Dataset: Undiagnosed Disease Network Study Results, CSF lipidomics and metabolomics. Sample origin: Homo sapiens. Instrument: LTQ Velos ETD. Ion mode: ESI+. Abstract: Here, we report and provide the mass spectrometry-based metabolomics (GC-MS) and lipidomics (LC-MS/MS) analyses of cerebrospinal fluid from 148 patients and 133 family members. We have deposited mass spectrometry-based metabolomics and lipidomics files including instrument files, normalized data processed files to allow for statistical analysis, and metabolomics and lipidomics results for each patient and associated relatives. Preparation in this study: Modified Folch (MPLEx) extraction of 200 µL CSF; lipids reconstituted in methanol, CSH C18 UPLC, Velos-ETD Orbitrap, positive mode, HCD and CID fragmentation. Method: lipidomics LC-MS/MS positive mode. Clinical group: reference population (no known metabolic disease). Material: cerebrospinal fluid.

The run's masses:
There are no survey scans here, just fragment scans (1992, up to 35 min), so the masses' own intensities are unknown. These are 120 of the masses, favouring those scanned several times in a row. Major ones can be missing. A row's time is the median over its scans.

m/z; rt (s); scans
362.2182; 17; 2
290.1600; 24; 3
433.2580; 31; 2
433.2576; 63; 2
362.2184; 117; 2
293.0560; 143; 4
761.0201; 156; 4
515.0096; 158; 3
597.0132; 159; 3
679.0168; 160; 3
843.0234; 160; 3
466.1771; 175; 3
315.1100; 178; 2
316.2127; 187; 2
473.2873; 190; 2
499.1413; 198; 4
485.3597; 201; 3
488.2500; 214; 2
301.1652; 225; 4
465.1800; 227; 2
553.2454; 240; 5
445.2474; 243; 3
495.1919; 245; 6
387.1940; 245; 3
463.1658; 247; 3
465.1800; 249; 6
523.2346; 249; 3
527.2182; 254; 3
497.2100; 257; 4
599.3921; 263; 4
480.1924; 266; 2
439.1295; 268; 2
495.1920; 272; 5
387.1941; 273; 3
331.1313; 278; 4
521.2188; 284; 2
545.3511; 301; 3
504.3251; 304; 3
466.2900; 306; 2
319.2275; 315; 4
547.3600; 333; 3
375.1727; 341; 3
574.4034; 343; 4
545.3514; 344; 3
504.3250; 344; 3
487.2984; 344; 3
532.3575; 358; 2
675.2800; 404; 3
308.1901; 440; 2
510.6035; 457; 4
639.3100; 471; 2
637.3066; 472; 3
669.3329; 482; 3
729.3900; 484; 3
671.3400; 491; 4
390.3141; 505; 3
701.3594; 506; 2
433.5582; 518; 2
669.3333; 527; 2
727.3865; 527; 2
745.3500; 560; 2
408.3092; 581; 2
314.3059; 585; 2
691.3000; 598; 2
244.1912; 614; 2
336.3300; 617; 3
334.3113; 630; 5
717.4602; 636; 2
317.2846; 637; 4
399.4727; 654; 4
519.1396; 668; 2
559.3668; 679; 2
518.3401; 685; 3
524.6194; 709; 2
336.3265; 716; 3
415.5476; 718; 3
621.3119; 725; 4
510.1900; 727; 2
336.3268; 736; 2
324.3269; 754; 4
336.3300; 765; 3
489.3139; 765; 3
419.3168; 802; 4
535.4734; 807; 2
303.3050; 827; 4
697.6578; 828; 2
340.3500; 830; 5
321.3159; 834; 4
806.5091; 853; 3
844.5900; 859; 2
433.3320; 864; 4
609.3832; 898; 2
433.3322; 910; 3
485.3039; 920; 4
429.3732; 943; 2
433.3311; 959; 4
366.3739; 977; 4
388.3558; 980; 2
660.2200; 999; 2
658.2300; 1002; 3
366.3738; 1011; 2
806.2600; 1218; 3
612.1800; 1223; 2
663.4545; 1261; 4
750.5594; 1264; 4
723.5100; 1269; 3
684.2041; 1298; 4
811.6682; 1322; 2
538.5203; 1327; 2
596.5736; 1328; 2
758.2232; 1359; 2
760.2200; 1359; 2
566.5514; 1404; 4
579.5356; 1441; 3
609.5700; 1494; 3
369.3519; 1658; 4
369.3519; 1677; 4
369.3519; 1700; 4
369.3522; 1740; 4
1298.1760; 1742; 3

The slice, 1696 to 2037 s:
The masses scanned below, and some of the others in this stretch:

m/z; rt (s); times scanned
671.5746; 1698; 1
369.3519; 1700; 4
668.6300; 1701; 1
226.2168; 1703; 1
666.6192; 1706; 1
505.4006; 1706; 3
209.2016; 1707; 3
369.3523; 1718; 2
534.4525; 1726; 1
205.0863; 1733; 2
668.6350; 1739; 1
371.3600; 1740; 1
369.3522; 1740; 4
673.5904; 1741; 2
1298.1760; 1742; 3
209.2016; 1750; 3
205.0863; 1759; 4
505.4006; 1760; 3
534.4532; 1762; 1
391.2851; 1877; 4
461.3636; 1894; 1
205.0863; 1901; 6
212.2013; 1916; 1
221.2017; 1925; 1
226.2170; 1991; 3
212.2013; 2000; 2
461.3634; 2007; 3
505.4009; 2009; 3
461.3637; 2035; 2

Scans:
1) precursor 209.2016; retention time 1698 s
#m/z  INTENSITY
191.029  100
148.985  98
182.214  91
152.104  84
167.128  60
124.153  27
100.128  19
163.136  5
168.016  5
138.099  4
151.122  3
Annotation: Composition C13H25N2+; not identified further. This scan alone may not settle the call.

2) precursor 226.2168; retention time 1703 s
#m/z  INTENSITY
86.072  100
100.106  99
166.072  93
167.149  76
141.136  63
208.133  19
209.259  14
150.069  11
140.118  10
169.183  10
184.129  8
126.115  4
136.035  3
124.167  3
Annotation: Best ion formula, uncertain: C14H28NO+. This scan alone may not settle the call.

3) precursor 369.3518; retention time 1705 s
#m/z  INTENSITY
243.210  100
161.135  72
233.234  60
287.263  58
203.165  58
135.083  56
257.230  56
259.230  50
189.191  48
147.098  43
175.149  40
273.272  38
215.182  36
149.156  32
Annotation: Best ion formula, uncertain: C27H45+. This scan alone may not settle the call. Much of the strong signal is not assigned to this ion.

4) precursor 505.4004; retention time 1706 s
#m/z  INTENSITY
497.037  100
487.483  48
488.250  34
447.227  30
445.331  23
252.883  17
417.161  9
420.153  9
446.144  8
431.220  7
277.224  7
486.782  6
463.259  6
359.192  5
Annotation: Best ion formula, uncertain: C30H53N2O4+. This scan alone may not settle the call.

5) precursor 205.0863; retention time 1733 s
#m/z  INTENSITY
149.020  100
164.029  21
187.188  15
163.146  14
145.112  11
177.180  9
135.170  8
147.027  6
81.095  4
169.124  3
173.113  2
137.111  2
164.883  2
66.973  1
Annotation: Composition C12H13O3+; not identified further. This scan alone may not settle the call. Much of the strong signal is not assigned to this ion.

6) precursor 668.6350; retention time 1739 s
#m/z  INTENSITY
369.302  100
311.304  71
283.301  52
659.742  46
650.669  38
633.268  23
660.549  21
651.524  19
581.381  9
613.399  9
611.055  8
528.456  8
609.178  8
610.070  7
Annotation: Composition C45H82NO2+; not identified further. This scan alone may not settle the call.

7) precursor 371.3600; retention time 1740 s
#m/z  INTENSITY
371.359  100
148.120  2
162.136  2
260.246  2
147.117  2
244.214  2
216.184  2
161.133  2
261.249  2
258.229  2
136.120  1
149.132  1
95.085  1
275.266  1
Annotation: Small ions: 161.133 C12H17+, 147.117 C11H15+, 95.085 C7H11+. No formula scored well. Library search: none.

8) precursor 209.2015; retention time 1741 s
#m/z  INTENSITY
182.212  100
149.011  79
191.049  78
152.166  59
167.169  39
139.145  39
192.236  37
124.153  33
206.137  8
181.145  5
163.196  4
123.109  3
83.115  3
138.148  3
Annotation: Composition C13H25N2+; not identified further. This scan alone may not settle the call.

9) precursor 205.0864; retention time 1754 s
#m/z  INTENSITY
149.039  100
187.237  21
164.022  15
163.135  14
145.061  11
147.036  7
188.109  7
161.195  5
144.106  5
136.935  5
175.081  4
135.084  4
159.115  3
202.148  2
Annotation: Best ion formula, uncertain: C12H13O3+.

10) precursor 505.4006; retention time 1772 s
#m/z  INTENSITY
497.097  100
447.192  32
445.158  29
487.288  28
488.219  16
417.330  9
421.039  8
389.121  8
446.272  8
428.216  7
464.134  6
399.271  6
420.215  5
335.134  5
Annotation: Best ion formula, uncertain: C30H53N2O4+. This scan alone may not settle the call. Much of the strong signal is not assigned to this ion.

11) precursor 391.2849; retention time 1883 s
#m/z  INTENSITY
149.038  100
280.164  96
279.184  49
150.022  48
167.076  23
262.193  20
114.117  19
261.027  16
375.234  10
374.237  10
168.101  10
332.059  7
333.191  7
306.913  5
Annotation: Best ion formula, uncertain: C24H39O4+.

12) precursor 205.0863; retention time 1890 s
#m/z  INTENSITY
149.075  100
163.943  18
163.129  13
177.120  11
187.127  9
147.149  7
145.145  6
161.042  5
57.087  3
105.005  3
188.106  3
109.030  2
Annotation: Best ion formula, uncertain: C12H13O3+. This scan alone may not settle the call. Much of the strong signal is not assigned to this ion.

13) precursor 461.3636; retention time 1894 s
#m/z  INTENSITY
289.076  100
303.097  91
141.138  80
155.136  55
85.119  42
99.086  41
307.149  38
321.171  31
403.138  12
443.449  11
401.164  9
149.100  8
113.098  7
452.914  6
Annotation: Best ion formula, uncertain: C29H49O4+. This ion alone may not settle the call. Much of the strong signal is not assigned to this ion.

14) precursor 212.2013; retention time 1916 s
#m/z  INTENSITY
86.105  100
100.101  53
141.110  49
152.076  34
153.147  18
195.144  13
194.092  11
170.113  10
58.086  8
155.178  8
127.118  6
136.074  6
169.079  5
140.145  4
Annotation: Best ion formula, uncertain: C13H26NO+. Much of the strong signal is not assigned to this ion.

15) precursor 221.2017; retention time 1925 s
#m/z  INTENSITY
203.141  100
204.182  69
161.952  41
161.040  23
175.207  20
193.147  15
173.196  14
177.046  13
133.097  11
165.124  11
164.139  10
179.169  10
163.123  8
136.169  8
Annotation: No formula scored well. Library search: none.

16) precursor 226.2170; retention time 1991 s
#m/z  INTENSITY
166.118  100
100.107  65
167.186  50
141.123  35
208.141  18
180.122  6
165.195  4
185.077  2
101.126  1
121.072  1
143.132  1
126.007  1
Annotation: Best ion formula, uncertain: C14H28NO+. This scan alone may not settle the call. Much of the strong signal is not assigned to this ion.

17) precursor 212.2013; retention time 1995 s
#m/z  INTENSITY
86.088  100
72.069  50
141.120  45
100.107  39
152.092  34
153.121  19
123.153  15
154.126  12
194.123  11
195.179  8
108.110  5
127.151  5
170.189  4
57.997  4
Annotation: Best ion formula, uncertain: C13H26NO+. This scan alone may not settle the call. Much of the strong signal is not assigned to this ion.

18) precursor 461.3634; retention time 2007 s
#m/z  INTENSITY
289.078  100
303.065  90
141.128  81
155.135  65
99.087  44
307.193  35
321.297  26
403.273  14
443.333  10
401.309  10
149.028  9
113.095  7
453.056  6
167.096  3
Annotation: Best ion formula, uncertain: C29H49O4+. This ion alone may not settle the call. Much of the strong signal is not assigned to this ion.

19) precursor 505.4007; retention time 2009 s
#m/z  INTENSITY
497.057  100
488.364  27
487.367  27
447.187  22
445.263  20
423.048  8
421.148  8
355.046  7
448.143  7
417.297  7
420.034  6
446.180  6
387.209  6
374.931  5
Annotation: Best ion formula, uncertain: C30H53N2O4+. This scan alone may not settle the call.

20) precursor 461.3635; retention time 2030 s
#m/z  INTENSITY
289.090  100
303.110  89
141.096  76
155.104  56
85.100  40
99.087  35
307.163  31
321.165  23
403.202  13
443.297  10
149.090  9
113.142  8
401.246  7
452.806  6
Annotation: Best ion formula, uncertain: C29H49O4+. This ion alone may not settle the call. Much of the strong signal is not assigned to this ion.

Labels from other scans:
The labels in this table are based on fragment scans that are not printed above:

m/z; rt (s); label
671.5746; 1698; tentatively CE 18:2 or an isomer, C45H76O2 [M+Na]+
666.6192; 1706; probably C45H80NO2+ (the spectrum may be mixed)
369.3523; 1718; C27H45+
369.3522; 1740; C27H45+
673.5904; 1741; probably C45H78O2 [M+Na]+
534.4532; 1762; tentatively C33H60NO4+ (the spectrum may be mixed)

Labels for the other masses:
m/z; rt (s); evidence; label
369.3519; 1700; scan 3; tentatively C27H45+ (the spectrum may be mixed)
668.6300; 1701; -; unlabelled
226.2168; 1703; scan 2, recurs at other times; tentatively C14H28NO+ (perhaps background, or a peak's tail)
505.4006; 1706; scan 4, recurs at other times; tentatively C30H53N2O4+ (perhaps background, or a peak's tail)
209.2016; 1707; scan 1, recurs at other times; probably C13H25N2+ (perhaps background, or a peak's tail)
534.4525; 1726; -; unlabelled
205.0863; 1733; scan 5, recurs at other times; probably C12H13O3+ (the spectrum may be mixed) (perhaps background, or a peak's tail)
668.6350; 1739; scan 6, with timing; probably [M+NH4]+ of the molecule that gives 673.5904 (C45H78O2)
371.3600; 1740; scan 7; unlabelled
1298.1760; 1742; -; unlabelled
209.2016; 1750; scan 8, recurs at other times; probably C13H25N2+ (perhaps background, or a peak's tail)
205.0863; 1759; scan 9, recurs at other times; tentatively C12H13O3+ (perhaps background, or a peak's tail)
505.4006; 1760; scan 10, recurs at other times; tentatively C30H53N2O4+ (the spectrum may be mixed) (perhaps background, or a peak's tail)
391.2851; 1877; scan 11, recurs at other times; tentatively C24H39O4+ (perhaps background, or a peak's tail)
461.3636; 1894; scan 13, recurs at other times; tentatively C29H49O4+ (the spectrum may be mixed) (perhaps background, or a peak's tail)
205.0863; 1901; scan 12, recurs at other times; tentatively C12H13O3+ (the spectrum may be mixed) (perhaps background, or a peak's tail)
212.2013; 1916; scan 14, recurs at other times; tentatively C13H26NO+ (the spectrum may be mixed) (perhaps background, or a peak's tail)
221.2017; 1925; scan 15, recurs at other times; unlabelled (perhaps background, or a peak's tail)
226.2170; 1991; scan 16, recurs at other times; tentatively C14H28NO+ (the spectrum may be mixed) (perhaps background, or a peak's tail)
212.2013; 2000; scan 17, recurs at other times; tentatively C13H26NO+ (the spectrum may be mixed) (perhaps background, or a peak's tail)
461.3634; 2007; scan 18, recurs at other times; tentatively C29H49O4+ (the spectrum may be mixed) (perhaps background, or a peak's tail)
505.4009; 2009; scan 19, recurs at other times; tentatively C30H53N2O4+ (perhaps background, or a peak's tail)
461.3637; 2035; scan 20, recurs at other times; tentatively C29H49O4+ (the spectrum may be mixed) (perhaps background, or a peak's tail)

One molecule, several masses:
- At 1741 s, 2 masses probably come from one molecule, C45H78O2: 673.5904 [M+Na]+ and 668.6350 [M+NH4]+.